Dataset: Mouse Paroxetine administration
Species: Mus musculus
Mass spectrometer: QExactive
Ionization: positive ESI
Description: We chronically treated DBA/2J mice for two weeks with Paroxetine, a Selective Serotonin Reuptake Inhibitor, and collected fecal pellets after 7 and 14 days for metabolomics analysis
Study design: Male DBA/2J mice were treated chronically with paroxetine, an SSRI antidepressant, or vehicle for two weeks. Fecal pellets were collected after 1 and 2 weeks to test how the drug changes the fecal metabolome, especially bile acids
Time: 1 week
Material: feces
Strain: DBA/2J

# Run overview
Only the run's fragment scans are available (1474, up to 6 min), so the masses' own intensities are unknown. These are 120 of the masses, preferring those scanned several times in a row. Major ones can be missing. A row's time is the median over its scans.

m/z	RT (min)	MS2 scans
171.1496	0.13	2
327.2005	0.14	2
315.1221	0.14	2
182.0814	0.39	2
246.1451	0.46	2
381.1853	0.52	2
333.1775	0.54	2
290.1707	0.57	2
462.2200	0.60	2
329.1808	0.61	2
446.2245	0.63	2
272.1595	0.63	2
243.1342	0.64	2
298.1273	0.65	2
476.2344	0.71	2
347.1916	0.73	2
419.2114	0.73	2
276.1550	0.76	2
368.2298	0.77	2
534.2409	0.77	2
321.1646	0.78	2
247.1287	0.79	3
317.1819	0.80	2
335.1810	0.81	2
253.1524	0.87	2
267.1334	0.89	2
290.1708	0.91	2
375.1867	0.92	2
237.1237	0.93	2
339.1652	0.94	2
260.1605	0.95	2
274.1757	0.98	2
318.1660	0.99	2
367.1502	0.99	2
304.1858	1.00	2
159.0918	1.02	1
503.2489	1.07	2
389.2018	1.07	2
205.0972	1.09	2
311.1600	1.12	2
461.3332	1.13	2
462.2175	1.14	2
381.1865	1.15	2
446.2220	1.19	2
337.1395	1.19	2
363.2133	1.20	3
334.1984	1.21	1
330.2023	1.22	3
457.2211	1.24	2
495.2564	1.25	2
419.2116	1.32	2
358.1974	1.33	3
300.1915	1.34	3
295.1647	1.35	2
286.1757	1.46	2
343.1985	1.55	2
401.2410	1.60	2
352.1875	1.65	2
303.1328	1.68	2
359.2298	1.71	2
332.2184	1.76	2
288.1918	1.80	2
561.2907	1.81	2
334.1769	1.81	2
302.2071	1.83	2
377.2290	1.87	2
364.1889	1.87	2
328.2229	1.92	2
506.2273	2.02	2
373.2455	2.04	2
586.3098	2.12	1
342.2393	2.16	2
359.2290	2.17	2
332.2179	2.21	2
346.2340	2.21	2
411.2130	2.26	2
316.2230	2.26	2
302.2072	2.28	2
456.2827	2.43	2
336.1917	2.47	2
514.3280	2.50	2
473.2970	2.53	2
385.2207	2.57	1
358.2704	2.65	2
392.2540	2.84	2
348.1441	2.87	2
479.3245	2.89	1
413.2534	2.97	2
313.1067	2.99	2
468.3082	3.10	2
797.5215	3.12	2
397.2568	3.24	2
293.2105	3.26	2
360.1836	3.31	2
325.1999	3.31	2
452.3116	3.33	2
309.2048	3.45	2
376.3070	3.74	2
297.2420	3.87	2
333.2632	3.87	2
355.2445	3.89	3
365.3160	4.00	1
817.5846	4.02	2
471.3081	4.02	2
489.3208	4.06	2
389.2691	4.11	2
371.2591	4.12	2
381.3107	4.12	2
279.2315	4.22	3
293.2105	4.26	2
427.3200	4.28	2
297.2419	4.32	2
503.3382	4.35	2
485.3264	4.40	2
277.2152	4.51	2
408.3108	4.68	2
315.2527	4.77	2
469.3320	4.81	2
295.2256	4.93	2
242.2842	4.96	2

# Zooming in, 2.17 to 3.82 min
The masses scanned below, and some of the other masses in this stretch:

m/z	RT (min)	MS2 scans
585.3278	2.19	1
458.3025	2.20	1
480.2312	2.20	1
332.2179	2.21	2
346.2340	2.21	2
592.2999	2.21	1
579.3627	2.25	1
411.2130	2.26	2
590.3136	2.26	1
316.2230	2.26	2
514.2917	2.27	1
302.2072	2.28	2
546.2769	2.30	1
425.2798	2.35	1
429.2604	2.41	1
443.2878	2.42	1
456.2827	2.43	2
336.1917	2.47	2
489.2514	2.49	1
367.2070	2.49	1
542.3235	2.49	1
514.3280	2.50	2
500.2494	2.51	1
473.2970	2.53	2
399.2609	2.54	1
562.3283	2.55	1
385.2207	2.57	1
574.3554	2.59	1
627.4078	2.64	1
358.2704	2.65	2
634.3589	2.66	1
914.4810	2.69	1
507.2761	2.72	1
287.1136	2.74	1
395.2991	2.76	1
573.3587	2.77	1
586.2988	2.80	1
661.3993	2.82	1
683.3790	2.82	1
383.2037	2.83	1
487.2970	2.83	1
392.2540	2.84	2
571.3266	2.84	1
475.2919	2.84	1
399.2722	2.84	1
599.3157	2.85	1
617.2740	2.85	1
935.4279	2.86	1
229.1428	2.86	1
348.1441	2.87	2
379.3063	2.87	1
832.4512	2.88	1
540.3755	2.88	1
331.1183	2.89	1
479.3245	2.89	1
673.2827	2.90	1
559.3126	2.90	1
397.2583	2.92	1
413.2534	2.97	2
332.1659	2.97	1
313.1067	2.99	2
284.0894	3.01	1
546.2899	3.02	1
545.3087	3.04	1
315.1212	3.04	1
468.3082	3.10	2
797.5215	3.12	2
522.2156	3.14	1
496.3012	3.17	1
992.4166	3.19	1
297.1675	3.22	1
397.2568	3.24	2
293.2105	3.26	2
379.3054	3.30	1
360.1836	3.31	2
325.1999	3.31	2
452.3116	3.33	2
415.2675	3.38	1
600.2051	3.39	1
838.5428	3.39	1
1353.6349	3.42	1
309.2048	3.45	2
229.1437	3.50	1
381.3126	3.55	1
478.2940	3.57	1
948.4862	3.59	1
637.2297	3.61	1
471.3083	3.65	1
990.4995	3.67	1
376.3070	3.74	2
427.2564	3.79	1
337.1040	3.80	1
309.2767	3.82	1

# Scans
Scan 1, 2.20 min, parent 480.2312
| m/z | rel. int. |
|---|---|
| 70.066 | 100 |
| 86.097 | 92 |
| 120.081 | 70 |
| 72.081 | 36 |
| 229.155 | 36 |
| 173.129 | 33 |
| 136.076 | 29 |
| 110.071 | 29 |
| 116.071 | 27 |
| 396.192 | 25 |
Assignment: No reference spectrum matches. Formula: undetermined. Low-mass fragments fit 116.071 C5H10NO2+, 86.097 C5H12N+, 72.081 C4H10N+, 70.066 C4H8N+.

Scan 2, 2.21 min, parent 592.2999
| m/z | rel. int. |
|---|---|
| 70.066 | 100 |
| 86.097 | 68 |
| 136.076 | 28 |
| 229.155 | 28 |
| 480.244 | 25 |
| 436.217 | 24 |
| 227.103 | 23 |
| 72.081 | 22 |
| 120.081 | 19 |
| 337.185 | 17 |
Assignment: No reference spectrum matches. Formula: undetermined. Low-mass fragments fit 86.097 C5H12N+, 72.081 C4H10N+, 70.066 C4H8N+.

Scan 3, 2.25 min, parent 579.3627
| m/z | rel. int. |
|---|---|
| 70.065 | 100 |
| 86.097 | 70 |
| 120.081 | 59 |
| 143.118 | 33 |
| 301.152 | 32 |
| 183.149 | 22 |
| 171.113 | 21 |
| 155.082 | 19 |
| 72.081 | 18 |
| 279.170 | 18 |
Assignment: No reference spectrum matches. Formula: undetermined. Low-mass fragments fit 86.097 C5H12N+, 72.081 C4H10N+, 70.065 C4H8N+.

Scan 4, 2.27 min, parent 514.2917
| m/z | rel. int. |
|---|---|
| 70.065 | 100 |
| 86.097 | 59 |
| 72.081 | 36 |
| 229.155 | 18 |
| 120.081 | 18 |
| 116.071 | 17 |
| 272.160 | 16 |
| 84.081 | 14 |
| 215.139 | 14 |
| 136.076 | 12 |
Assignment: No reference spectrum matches. Formula candidates: C28H40N3O6+ 0.08. Low-mass fragments fit 116.071 C5H10NO2+, 86.097 C5H12N+, 84.081 C5H10N+, 72.081 C4H10N+, 70.065 C4H8N+.

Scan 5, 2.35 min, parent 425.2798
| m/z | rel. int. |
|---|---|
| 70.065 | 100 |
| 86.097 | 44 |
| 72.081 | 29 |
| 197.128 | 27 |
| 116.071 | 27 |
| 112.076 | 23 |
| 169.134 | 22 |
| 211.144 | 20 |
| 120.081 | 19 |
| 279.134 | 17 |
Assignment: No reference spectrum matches. Formula candidates: C26H37N2O3+ 0.24. Low-mass fragments fit 116.071 C5H10NO2+, 86.097 C5H12N+, 72.081 C4H10N+, 70.065 C4H8N+.

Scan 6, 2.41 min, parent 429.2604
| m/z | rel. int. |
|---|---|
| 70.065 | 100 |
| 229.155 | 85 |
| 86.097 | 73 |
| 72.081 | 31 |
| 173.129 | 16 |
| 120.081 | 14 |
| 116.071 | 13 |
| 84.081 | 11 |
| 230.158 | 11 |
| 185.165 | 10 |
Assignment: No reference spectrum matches. Formula candidates: C21H37N2O7+ 0.13. Low-mass fragments fit 116.071 C5H10NO2+, 86.097 C5H12N+, 84.081 C5H10N+, 72.081 C4H10N+, 70.065 C4H8N+.

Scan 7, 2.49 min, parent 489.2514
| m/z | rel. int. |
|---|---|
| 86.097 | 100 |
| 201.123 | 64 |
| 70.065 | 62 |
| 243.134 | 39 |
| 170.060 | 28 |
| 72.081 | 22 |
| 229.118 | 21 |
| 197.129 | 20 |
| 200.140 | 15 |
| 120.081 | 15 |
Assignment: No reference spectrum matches. Formula: undetermined. Low-mass fragments fit 86.097 C5H12N+, 72.081 C4H10N+, 70.065 C4H8N+.

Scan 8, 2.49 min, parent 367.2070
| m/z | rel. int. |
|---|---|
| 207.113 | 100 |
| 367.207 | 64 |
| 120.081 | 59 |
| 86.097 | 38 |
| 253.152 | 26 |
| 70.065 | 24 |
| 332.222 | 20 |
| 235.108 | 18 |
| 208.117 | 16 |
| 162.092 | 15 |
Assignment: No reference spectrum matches. Formula: undetermined. Low-mass fragments fit 86.097 C5H12N+, 70.065 C4H8N+.

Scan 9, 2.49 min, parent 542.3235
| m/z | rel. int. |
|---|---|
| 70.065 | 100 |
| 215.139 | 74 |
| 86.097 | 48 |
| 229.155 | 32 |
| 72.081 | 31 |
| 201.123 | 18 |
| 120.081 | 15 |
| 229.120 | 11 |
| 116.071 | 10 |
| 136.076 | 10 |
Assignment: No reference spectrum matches. Formula: undetermined. Low-mass fragments fit 116.071 C5H10NO2+, 86.097 C5H12N+, 72.081 C4H10N+, 70.065 C4H8N+.

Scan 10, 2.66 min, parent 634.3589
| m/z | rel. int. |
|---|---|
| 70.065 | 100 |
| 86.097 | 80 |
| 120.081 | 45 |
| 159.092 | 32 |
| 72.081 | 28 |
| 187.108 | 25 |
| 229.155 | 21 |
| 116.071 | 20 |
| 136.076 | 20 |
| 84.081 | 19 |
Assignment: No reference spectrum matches. Formula: undetermined. Low-mass fragments fit 159.092 C10H11N2+, 116.071 C5H10NO2+, 86.097 C5H12N+, 84.081 C5H10N+, 72.081 C4H10N+, 70.065 C4H8N+.

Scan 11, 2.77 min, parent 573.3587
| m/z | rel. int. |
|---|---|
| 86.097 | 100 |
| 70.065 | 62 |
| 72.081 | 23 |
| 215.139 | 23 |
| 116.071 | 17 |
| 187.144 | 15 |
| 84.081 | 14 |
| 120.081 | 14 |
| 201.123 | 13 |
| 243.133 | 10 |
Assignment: Tentative composition C26H49N6O8+.
Peak assignments: 243.133 = C11H19N2O4+ | 215.139 = C10H19N2O3+ | 201.123 = C9H17N2O3+ | 187.144 = C9H19N2O2+ | 116.071 = C5H10NO2+ | 86.097 = C5H12N+ | 84.081 = C5H10N+ | 72.081 = C4H10N+ | 70.065 = C4H8N+

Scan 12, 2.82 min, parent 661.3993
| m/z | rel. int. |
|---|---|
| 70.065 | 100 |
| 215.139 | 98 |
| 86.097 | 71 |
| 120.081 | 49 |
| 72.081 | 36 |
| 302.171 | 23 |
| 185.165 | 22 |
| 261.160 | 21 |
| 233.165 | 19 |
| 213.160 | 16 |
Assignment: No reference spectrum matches. Formula: undetermined. Low-mass fragments fit 86.097 C5H12N+, 72.081 C4H10N+, 70.065 C4H8N+.

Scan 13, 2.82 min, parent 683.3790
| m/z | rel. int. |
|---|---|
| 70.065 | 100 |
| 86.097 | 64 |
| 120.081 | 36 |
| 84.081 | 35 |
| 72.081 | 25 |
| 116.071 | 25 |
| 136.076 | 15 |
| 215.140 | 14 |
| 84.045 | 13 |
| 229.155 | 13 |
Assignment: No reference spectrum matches. Formula: undetermined. Low-mass fragments fit 116.071 C5H10NO2+, 86.097 C5H12N+, 84.081 C5H10N+, 84.045 C4H6NO+, 72.081 C4H10N+, 70.065 C4H8N+.

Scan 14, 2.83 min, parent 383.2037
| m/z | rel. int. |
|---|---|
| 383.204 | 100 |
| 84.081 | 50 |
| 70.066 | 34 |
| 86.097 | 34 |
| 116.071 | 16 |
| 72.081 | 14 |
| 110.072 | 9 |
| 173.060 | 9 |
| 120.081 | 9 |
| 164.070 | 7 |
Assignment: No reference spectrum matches. Formula: undetermined. Low-mass fragments fit 116.071 C5H10NO2+, 86.097 C5H12N+, 84.081 C5H10N+, 72.081 C4H10N+, 70.066 C4H8N+.

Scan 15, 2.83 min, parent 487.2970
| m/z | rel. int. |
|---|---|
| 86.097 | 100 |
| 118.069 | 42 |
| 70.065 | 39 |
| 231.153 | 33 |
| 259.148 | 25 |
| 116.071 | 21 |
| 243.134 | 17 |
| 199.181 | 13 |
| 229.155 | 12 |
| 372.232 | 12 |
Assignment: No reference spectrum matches. Formula: undetermined. Low-mass fragments fit 116.071 C5H10NO2+, 86.097 C5H12N+, 70.065 C4H8N+.

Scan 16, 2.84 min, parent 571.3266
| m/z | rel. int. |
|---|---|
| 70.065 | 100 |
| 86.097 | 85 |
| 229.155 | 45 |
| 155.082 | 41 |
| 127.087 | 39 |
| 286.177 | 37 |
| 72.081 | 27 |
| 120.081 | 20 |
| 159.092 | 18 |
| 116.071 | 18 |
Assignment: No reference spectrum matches. Formula: undetermined. Low-mass fragments fit 159.092 C10H11N2+, 116.071 C5H10NO2+, 86.097 C5H12N+, 72.081 C4H10N+, 70.065 C4H8N+.

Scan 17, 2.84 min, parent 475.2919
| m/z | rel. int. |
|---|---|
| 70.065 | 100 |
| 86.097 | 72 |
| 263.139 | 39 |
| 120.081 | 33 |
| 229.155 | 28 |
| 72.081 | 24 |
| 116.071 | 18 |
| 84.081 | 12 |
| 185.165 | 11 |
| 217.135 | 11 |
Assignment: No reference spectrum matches. Formula candidates: C25H39N4O5+ 0.09. Low-mass fragments fit 116.071 C5H10NO2+, 86.097 C5H12N+, 84.081 C5H10N+, 72.081 C4H10N+, 70.065 C4H8N+.

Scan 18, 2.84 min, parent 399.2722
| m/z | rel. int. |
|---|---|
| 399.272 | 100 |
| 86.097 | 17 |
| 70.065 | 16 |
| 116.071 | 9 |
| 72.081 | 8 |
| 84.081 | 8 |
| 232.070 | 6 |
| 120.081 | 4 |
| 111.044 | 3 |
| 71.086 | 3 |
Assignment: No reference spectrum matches. Formula: undetermined. Low-mass fragments fit 116.071 C5H10NO2+, 86.097 C5H12N+, 84.081 C5H10N+, 72.081 C4H10N+, 71.086 C5H11+, 70.065 C4H8N+.

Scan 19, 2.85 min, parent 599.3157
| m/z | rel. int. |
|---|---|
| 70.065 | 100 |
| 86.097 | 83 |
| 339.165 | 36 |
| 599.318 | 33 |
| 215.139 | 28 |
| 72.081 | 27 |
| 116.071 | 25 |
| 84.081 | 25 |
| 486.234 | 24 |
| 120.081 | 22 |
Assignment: C28H44N6NaO7+; most likely C28H44N6O7 as [M+Na]+. No structure assigned. A better scan would help confirm this.
Peak assignments: 599.318 = precursor | 215.139 = C10H19N2O3+ | 116.071 = C5H10NO2+ | 86.097 = C5H12N+ | 84.081 = C5H10N+ | 72.081 = C4H10N+ | 70.065 = C4H8N+

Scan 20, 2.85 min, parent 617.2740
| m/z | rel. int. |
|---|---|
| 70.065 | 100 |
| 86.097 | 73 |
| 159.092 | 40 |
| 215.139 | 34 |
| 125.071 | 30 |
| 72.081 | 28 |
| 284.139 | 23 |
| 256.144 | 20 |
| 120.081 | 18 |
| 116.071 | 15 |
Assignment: C32H37N6O7+; most likely C32H36N6O7 as [M+H]+. No structure assigned. Likely class: Polypeptides.
Structure candidates for C32H36N6O7 [M+H]+, most likely first: O=C(O)CCC(NC(=O)C(Cc1c[nH]c2ccccc12)NC(=O)C(Cc1c[nH]c2ccccc12)NC(=O)C1CCCN1)C(=O)O (in silico) (0.12) | NC(Cc1c[nH]c2ccccc12)C(=O)N1CCCC1C(=O)NC(Cc1c[nH]c2ccccc12)C(=O)NC(CCC(=O)O)C(=O)O (in silico) (0.03) | none of these (0.85)
Peak assignments: 284.139 = C16H18N3O2+ | 256.144 = C15H18N3O+ | 215.139 = C10H19N2O3+ | 159.092 = C10H11N2+ | 125.071 = C6H9N2O+ | 116.071 = C5H10NO2+ | 86.097 = C5H12N+ | 72.081 = C4H10N+ | 70.065 = C4H8N+

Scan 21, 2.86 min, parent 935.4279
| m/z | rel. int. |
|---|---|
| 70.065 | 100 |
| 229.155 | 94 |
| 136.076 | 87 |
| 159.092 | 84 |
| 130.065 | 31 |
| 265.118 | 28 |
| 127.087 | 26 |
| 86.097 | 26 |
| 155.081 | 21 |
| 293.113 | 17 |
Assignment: Tentative composition C44H59N10O13+.
Peak assignments: 229.155 = C11H21N2O3+ | 159.092 = C10H11N2+ | 155.081 = C7H11N2O2+ | 136.076 = C8H10NO+ | 130.065 = C9H8N+ | 127.087 = C6H11N2O+ | 86.097 = C5H12N+ | 70.065 = C4H8N+

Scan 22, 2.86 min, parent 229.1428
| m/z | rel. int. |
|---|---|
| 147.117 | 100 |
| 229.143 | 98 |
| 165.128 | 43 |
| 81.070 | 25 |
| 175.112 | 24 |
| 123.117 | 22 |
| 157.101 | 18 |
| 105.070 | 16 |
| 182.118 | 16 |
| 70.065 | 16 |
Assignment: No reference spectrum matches. Formula: undetermined. Mass differences fit 3 H2O to 175.112, CH2O2 + H2O to 165.128. Low-mass fragments fit 123.117 C9H15+, 81.070 C6H9+, 70.065 C4H8N+.

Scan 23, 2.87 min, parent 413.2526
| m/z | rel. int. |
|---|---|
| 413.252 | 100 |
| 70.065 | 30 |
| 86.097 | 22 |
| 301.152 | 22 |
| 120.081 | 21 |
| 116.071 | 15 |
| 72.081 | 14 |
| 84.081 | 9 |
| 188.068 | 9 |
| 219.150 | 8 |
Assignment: Tentative composition C23H33N4O3+. Another ion of the same compound would help confirm this.
Peak assignments: 413.252 = precursor | 219.150 = C13H19N2O+ | 188.068 = C9H8N4O+• | 116.071 = C5H10NO2+ | 86.097 = C5H12N+ | 84.081 = C5H10N+ | 72.081 = C4H10N+ | 70.065 = C4H8N+

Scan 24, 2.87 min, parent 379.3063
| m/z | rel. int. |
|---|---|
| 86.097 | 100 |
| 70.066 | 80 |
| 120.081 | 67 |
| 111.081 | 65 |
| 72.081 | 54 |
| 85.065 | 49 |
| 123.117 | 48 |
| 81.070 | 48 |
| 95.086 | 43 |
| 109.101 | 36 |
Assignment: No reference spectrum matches. Formula candidates: C21H39N4O2+ 0.20. Low-mass fragments fit 123.117 C9H15+, 109.101 C8H13+, 95.086 C7H11+, 86.097 C5H12N+, 81.070 C6H9+, 72.081 C4H10N+, 70.066 C4H8N+.

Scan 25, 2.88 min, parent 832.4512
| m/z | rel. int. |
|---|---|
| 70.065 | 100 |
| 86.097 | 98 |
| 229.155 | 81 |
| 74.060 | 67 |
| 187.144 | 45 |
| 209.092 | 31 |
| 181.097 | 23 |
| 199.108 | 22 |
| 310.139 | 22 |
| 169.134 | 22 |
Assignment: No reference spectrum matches. Formula: undetermined. Low-mass fragments fit 86.097 C5H12N+, 74.060 C3H8NO+, 70.065 C4H8N+.

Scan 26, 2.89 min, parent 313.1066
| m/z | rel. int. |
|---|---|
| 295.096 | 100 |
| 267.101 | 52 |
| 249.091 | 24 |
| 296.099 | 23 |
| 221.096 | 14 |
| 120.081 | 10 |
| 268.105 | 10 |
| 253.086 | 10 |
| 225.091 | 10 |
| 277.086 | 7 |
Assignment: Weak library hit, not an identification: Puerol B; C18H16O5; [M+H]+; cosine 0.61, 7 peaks. Formula: undetermined. Mass differences fit H2O to 295.096, CH2O2 to 267.101, CH2O2 + H2O to 249.091.

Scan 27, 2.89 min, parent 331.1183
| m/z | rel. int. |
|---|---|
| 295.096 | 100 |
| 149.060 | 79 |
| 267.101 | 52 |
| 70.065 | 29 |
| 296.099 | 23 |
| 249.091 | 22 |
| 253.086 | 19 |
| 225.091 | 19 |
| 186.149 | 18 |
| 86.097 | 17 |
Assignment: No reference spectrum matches. Formula candidates: C10H25N2O6P2+ 0.19. Mass differences fit 2 H2O to 295.096, CH2O2 + H2O to 267.101. Low-mass fragments fit 86.097 C5H12N+, 70.065 C4H8N+.

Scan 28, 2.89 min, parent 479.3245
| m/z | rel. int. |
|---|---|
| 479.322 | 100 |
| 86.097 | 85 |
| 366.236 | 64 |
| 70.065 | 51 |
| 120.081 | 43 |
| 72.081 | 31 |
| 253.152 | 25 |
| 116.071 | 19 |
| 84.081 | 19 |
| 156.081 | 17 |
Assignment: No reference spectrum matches. Formula: undetermined. Low-mass fragments fit 156.081 C11H10N+, 116.071 C5H10NO2+, 86.097 C5H12N+, 84.081 C5H10N+, 72.081 C4H10N+, 70.065 C4H8N+.

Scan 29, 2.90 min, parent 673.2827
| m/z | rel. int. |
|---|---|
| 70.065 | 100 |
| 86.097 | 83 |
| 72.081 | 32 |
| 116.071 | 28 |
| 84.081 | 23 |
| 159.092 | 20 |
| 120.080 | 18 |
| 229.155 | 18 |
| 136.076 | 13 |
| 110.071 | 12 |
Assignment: Tentative composition C34H42N4NaO9+. A better scan would help confirm this.
Peak assignments: 229.155 = C11H21N2O3+ | 159.092 = C10H11N2+ | 136.076 = C8H10NO+ | 116.071 = C5H10NO2+ | 110.071 = C5H8N3+ | 86.097 = C5H12N+ | 84.081 = C5H10N+ | 72.081 = C4H10N+ | 70.065 = C4H8N+

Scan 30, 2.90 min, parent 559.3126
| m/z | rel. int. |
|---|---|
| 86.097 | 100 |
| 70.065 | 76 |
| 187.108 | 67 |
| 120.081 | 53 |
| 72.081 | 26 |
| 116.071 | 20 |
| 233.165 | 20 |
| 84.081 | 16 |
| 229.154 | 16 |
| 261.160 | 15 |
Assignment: Tentative composition C29H43N4O7+. Another ion of the same compound would help confirm this.
Peak assignments: 261.160 = C15H21N2O2+ | 233.165 = C14H21N2O+ | 229.154 = C11H21N2O3+ | 187.108 = C8H15N2O3+ | 116.071 = C5H10NO2+ | 86.097 = C5H12N+ | 84.081 = C5H10N+ | 72.081 = C4H10N+ | 70.065 = C4H8N+

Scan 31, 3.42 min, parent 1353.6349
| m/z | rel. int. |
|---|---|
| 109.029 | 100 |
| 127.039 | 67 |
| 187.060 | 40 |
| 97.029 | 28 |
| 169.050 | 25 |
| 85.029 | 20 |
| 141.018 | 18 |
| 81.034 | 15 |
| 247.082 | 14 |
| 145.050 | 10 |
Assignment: Tentative composition C63H101O31+.
Peak assignments: 247.082 = C10H15O7+ | 187.060 = C8H11O5+ | 169.050 = C8H9O4+ | 145.050 = C6H9O4+ | 141.018 = C6H5O4+ | 127.039 = C6H7O3+ | 109.029 = C6H5O2+ | 97.029 = C5H5O2+ | 85.029 = C4H5O2+ | 81.034 = C5H5O+

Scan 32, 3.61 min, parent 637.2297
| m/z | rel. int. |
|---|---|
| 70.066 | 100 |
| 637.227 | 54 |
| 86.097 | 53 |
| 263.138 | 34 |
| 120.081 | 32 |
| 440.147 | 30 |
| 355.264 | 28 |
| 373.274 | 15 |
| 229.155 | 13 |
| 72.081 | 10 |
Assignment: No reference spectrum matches. Formula: undetermined. Low-mass fragments fit 86.097 C5H12N+, 72.081 C4H10N+, 70.066 C4H8N+.

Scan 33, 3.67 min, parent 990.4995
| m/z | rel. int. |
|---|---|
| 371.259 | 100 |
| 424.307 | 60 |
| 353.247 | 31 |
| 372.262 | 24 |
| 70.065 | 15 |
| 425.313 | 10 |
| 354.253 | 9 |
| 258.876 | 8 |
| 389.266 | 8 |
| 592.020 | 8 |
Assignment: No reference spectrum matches. Formula: undetermined. Low-mass fragments fit 70.065 C4H8N+.

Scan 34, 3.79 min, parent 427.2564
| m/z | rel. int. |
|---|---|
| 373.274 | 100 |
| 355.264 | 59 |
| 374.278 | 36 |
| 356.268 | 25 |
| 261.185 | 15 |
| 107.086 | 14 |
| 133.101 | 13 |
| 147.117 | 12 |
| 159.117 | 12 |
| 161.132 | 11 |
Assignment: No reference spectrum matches. Formula: undetermined. Low-mass fragments fit 161.132 C12H17+, 159.117 C12H15+, 147.117 C11H15+, 133.101 C10H13+, 107.086 C8H11+.

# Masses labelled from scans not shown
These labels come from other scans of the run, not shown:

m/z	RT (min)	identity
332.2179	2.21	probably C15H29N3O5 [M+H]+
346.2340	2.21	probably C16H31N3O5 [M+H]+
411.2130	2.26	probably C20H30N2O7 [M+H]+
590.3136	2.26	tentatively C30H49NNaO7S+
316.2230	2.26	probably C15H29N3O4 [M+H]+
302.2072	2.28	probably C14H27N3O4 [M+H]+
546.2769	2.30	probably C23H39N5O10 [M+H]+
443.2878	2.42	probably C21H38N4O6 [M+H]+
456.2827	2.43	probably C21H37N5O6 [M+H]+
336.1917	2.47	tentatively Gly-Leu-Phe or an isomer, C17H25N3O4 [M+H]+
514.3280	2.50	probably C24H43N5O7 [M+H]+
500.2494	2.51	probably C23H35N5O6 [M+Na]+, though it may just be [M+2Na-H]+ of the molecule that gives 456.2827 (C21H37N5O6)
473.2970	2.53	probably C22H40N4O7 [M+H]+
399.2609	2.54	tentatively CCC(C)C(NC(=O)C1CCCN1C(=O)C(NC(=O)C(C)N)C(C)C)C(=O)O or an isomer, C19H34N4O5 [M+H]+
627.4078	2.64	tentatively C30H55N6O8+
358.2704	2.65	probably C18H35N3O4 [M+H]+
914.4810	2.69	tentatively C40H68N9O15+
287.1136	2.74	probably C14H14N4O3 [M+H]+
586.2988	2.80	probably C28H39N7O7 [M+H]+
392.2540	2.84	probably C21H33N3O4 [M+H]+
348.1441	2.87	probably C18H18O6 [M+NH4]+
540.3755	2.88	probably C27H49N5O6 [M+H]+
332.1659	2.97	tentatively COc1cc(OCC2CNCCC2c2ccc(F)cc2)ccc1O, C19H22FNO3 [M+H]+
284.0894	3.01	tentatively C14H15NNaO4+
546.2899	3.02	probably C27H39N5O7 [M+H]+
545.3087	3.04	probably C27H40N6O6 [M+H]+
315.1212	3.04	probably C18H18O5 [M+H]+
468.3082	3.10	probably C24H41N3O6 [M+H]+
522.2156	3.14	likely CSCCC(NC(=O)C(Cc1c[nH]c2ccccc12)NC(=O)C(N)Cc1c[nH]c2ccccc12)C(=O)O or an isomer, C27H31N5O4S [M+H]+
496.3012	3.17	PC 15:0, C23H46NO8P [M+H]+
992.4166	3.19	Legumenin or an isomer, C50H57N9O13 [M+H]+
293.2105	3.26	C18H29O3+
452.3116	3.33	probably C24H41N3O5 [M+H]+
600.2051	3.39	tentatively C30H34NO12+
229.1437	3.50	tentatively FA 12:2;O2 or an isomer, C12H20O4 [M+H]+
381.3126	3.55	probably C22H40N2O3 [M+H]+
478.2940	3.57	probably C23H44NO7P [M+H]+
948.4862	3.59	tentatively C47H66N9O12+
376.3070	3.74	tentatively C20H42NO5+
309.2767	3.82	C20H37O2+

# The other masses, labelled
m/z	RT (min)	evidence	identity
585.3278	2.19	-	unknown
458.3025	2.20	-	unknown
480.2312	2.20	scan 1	unknown
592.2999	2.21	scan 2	unknown
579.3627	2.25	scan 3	unknown
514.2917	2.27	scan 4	unknown
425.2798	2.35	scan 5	unknown
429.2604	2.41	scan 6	unknown
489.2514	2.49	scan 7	unknown
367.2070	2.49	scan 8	unknown
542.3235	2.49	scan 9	unknown
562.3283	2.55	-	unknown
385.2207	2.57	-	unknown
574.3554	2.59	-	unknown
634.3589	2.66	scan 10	unknown
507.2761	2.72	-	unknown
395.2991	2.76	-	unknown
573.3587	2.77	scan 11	tentatively C26H49N6O8+
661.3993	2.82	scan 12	unknown
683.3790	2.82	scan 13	unknown
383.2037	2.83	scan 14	unknown
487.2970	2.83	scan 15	unknown
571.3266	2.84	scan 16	unknown
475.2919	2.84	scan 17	unknown
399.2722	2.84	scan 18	unknown
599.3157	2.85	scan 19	probably C28H44N6O7 [M+Na]+
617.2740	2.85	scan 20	probably C32H36N6O7 [M+H]+
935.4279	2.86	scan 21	tentatively C44H59N10O13+
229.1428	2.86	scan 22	unknown
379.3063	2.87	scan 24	unknown
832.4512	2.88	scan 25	unknown
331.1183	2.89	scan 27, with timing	probably [M+H]+ of the molecule that gives 348.1441 (C18H18O6)
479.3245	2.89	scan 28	unknown
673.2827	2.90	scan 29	tentatively C34H42N4NaO9+
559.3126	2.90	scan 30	tentatively C29H43N4O7+
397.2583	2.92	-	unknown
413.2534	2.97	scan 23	tentatively C23H33N4O3+
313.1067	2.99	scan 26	unknown
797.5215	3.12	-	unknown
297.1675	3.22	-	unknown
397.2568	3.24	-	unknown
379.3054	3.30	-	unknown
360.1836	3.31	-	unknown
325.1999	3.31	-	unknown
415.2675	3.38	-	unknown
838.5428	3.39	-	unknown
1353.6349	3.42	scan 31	tentatively C63H101O31+
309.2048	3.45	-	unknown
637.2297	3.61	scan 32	unknown
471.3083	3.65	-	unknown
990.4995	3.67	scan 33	unknown
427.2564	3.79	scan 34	unknown
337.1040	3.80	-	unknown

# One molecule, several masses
- At 2.87 min, 2 masses probably come from one molecule, C18H18O6: 348.1441 [M+NH4]+ and 331.1183 [M+H]+.